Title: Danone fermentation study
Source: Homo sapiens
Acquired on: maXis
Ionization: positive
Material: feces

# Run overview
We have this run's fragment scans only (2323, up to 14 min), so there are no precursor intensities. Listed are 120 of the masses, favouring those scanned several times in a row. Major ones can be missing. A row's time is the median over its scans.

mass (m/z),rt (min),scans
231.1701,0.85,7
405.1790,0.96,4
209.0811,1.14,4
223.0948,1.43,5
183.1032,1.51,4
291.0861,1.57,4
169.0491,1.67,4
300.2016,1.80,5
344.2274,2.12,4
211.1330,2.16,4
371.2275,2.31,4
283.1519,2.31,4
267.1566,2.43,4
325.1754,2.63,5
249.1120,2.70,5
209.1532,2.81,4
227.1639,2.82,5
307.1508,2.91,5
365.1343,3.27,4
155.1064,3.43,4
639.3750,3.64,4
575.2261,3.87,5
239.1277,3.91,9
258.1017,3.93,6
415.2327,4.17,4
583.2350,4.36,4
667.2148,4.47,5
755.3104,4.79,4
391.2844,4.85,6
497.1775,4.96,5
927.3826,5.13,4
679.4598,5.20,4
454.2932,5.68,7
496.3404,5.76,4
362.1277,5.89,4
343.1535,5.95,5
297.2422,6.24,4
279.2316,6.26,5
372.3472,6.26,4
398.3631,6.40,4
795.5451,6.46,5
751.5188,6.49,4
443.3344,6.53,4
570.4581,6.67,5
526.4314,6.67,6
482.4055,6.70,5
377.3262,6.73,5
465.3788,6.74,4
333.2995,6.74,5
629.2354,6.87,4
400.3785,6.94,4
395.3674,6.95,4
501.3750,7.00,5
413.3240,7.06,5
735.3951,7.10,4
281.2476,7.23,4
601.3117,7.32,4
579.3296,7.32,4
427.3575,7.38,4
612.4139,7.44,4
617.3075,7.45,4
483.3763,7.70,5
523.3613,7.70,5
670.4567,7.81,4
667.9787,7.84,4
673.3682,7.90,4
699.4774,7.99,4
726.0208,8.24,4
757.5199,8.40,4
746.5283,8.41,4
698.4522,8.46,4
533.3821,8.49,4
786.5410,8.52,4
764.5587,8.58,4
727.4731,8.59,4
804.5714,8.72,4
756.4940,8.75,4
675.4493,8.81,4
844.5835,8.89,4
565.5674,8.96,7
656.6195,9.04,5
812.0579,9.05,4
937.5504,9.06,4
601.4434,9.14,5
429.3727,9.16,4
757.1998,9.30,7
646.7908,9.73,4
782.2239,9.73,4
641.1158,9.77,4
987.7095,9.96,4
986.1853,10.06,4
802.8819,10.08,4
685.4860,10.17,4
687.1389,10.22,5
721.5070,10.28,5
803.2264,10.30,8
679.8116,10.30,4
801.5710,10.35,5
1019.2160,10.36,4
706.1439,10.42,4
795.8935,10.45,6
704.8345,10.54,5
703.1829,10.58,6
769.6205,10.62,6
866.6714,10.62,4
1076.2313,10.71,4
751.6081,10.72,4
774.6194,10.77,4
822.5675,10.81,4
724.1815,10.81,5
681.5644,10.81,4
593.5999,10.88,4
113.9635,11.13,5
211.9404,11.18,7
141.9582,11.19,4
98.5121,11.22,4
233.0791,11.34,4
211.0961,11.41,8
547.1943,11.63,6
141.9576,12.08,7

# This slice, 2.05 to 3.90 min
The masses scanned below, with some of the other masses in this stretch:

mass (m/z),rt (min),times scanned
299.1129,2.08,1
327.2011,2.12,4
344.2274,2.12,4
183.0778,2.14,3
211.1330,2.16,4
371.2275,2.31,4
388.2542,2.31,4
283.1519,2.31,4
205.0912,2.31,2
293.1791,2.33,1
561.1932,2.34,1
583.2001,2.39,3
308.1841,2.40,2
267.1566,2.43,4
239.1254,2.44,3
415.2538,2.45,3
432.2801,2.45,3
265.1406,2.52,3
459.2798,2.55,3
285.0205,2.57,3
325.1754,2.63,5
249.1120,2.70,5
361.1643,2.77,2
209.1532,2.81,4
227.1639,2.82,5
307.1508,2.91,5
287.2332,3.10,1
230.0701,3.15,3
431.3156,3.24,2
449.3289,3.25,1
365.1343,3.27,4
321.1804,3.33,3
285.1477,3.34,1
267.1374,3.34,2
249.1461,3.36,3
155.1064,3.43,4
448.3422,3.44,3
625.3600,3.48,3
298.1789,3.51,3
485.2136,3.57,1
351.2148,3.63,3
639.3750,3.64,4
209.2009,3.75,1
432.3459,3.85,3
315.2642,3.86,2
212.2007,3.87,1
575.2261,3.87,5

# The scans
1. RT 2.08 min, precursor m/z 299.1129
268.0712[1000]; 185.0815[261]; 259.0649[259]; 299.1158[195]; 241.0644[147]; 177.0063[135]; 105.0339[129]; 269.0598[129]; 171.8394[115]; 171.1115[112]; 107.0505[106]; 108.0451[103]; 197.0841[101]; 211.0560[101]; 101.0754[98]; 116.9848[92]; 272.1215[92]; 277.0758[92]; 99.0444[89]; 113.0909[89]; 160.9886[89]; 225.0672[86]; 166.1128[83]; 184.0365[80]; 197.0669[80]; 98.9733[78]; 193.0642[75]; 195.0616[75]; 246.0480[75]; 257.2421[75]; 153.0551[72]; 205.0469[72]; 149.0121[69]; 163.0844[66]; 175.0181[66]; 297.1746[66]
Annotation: Neutral losses: CH5N to 268.0712. Fragments with one fitting formula: 153.0551 C8H9O3+, 99.0444 C5H7O2+.

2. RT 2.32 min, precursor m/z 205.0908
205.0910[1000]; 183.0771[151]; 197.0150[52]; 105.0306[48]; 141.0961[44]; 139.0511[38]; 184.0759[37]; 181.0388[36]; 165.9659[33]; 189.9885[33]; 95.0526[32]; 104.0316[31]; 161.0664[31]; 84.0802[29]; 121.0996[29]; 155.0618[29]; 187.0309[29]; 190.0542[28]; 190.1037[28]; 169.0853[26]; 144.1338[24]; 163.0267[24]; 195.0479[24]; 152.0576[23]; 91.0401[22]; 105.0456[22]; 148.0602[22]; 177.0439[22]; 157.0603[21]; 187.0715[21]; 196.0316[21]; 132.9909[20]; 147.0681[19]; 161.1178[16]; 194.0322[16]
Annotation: Fragments with one fitting formula: 157.0603 C6H9N2O3+.

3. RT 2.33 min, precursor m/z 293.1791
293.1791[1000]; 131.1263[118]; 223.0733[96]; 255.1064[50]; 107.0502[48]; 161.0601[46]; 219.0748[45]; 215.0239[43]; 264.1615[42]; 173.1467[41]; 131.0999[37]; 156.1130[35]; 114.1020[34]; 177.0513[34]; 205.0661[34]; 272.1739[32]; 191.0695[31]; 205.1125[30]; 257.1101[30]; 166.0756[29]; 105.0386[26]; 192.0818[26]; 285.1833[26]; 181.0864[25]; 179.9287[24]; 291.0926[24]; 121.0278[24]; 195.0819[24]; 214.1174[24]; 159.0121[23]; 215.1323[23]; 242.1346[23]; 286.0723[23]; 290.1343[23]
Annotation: Neutral losses: C6H6 to 215.1323, C6H10O5 to 131.1263. Fragments with one fitting formula: 114.1020 C5H12N3+.

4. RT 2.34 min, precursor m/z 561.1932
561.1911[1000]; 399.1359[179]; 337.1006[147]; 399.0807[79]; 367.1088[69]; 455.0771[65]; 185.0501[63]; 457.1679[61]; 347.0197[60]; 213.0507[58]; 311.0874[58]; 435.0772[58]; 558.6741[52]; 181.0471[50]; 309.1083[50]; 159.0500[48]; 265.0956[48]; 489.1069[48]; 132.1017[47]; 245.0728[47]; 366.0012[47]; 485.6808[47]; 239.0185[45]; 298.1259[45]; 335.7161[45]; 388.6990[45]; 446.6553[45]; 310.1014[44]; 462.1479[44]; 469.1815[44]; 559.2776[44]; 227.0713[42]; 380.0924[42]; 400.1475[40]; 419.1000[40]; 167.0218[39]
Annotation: Best ion formula, uncertain: C26H34NaO12+. This scan alone may not settle the call.

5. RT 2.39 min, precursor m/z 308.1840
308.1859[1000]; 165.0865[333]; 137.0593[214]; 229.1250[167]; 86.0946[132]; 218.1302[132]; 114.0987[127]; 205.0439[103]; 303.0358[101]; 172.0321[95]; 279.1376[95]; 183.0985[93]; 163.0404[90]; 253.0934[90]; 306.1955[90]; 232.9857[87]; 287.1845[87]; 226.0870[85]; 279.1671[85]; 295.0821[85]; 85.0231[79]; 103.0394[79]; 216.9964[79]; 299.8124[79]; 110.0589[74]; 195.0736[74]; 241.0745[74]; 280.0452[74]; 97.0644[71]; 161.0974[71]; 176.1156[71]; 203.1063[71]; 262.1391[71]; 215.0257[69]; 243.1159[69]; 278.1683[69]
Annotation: Best ion formula, uncertain: C17H26NO4+. This scan alone may not settle the call.

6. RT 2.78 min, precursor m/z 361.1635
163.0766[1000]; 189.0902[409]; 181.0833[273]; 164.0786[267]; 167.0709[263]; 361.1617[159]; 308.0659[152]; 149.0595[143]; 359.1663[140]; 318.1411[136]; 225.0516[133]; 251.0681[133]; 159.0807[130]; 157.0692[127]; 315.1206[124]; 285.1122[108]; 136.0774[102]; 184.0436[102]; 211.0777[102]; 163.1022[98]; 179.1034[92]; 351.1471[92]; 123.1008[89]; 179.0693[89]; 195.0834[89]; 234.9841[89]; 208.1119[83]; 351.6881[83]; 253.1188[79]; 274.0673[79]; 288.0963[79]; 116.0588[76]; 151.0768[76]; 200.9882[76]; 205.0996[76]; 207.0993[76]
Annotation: Best ion formula, uncertain: C20H25O6+.

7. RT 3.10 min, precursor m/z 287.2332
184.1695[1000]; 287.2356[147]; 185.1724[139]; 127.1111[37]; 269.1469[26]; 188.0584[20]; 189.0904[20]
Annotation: Formula candidates: C15H31N2O3+ 0.19.

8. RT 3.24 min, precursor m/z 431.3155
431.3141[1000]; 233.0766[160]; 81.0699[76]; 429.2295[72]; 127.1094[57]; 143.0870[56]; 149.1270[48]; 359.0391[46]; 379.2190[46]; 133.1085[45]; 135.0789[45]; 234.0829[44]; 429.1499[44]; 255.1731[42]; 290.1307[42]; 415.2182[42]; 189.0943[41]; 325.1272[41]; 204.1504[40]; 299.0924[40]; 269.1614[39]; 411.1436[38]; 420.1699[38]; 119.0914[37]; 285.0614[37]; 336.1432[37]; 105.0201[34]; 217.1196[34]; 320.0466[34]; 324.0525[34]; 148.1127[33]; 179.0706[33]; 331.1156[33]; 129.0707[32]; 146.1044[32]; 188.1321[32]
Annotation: Best ion formula, uncertain: C27H43O4+.

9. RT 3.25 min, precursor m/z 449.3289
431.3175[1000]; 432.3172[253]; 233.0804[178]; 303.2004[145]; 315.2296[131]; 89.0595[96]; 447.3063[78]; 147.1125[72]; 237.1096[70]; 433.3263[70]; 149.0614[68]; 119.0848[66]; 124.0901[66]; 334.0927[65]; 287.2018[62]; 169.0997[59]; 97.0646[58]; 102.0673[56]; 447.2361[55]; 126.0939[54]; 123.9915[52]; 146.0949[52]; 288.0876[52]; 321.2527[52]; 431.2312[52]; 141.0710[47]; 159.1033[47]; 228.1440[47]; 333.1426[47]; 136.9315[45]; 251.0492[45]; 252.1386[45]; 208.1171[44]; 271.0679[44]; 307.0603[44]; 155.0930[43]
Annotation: Neutral losses: H2O to 431.3175. Fragments with one fitting formula: 147.1125 C6H15N2O2+, 119.0848 C9H11+, 89.0595 C4H9O2+.

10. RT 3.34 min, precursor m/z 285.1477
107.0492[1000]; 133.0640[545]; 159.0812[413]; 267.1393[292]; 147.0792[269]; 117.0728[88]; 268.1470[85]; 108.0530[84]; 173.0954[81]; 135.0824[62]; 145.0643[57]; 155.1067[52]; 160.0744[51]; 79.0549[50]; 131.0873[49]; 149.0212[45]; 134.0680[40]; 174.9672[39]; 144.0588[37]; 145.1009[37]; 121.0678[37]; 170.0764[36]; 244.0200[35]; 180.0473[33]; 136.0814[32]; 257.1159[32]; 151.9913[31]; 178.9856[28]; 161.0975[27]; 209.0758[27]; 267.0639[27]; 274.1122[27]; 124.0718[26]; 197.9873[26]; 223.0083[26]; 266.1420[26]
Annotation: Best ion formula, uncertain: C18H21O3+. This ion alone may not settle the call. Confidence 0.90.
Annotated peaks:
- 173.0954 C12H13O+
- 155.1067 C9H15O2+
- 147.0792 C10H11O+
- 145.0643 C10H9O+
- 133.0640 C9H9O+
- 107.0492 C7H7O+
- 79.0549 C6H7+

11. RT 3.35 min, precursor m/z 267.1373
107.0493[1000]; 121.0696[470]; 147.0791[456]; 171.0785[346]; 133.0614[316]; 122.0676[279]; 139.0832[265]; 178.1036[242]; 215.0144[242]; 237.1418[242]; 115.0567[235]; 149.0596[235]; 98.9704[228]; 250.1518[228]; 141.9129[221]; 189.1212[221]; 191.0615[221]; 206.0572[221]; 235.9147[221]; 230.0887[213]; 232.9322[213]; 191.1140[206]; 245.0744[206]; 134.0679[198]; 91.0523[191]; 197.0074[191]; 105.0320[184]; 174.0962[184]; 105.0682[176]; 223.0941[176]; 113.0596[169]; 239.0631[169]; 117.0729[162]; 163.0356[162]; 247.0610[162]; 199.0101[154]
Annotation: Best ion formula, uncertain: C18H19O2+.

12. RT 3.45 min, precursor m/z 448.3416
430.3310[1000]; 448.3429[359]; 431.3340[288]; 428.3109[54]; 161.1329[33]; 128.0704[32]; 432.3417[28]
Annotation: Ion formula C27H46NO4+; adduct and structure open. Confidence 1.00. Class: Steroids and steroid derivatives.
Annotated peaks:
- 448.3429 precursor
- 430.3310 C27H44NO3+ loss of H2O

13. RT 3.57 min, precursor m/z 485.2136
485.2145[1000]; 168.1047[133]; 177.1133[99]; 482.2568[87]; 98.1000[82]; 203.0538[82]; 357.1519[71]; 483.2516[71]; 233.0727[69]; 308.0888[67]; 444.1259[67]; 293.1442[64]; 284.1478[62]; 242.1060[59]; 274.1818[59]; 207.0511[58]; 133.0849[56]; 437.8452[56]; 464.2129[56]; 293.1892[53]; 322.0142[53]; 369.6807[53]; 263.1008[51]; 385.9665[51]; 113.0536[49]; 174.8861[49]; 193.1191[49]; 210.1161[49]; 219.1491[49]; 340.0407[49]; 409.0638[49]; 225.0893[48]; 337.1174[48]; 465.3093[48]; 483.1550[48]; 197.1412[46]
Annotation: Best ion formula, uncertain: C25H34NaO8+. This scan alone may not settle the call.

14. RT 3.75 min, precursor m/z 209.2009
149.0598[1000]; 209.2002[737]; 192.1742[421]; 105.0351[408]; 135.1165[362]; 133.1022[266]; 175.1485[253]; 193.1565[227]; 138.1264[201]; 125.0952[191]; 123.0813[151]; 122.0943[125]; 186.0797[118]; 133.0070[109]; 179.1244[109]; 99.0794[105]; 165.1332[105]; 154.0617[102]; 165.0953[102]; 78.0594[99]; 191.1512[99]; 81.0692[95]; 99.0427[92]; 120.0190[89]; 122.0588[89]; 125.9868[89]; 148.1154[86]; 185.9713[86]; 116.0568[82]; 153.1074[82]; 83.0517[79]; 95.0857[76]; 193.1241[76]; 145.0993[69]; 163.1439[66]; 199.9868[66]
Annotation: Best ion formula, uncertain: C13H25N2+. Much of the strong signal is not assigned to this ion.

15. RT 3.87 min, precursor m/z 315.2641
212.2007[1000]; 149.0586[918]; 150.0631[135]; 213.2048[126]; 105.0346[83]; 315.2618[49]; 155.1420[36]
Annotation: Ion formula C17H35N2O3+; adduct and structure open. Confidence 0.99.
Structure candidates for C17H34N2O3 [M+H]+, most likely first:
- 2-[3-(decanoylamino)propyl-dimethylazaniumyl]acetate, CCCCCCCCCC(=O)NCCC[N+](C)(C)CC(=O)[O-]: 53%
- not listed: 47%
Annotated peaks:
- 315.2618 precursor
- 212.2007 C13H26NO+
- 149.0586 C9H9O2+

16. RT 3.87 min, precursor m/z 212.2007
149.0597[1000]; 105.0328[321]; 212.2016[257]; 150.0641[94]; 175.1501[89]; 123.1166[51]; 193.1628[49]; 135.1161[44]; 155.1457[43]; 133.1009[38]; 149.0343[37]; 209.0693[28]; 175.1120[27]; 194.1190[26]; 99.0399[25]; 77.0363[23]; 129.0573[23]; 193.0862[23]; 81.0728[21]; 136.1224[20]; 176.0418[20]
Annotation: Best ion formula, uncertain: C13H26NO+. The call may need more than this one scan. Much of the strong signal is not assigned to this ion.

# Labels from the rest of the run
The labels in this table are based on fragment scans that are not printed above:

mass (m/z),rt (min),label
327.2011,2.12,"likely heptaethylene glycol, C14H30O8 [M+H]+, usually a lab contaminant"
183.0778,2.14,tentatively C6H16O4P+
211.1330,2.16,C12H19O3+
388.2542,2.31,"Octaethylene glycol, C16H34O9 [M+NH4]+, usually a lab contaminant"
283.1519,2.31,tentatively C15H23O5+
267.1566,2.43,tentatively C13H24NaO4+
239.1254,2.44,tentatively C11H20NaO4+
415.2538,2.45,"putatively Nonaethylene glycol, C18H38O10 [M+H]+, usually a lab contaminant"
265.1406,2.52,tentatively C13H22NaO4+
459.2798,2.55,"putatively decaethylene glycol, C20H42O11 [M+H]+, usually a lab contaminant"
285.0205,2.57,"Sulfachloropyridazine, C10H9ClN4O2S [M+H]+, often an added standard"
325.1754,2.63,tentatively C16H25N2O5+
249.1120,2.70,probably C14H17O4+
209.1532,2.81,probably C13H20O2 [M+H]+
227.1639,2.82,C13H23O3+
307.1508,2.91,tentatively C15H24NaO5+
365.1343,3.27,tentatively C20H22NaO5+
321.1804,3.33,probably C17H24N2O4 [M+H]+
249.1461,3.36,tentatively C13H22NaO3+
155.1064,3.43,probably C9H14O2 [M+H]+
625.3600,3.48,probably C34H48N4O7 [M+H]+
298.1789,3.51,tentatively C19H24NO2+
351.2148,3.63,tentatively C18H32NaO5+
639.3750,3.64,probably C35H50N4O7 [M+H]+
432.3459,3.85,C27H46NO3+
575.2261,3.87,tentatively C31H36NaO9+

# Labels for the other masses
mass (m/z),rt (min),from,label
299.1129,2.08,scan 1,unlabelled
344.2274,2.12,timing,"probably [M+NH4]+ of the molecule that gives 327.2011 (likely heptaethylene glycol), usually a lab contaminant"
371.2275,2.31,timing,"probably [M+H]+ of the molecule that gives 388.2542 (Octaethylene glycol), usually a lab contaminant"
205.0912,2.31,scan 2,unlabelled
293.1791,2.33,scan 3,unlabelled
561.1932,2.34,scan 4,tentatively C26H34NaO12+
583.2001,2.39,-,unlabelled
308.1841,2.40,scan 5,tentatively C17H26NO4+
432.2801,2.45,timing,"probably [M+NH4]+ of the molecule that gives 415.2538 (putatively Nonaethylene glycol), usually a lab contaminant"
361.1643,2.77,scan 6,tentatively C20H25O6+
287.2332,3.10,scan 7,unlabelled
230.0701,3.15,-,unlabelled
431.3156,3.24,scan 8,tentatively C27H43O4+
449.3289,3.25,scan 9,unlabelled
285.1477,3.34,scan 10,tentatively C18H21O3+
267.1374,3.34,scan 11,tentatively C18H19O2+
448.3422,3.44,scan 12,C27H46NO4+
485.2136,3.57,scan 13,tentatively C25H34NaO8+
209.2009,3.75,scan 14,tentatively C13H25N2+ (the spectrum may be mixed)
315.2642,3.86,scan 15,C17H35N2O3+
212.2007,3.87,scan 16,tentatively C13H26NO+ (the spectrum may be mixed)

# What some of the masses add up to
- At 2.12 min, 2 masses probably come from one molecule, likely heptaethylene glycol (C14H30O8), usually a lab contaminant: 327.2011 [M+H]+ and 344.2274 [M+NH4]+.
- At 2.31 min, 2 masses probably come from one molecule, Octaethylene glycol (C16H34O9), usually a lab contaminant: 388.2542 [M+NH4]+ and 371.2275 [M+H]+.
- At 2.45 min, 2 masses probably come from one molecule, putatively Nonaethylene glycol (C18H38O10), usually a lab contaminant: 415.2538 [M+H]+ and 432.2801 [M+NH4]+.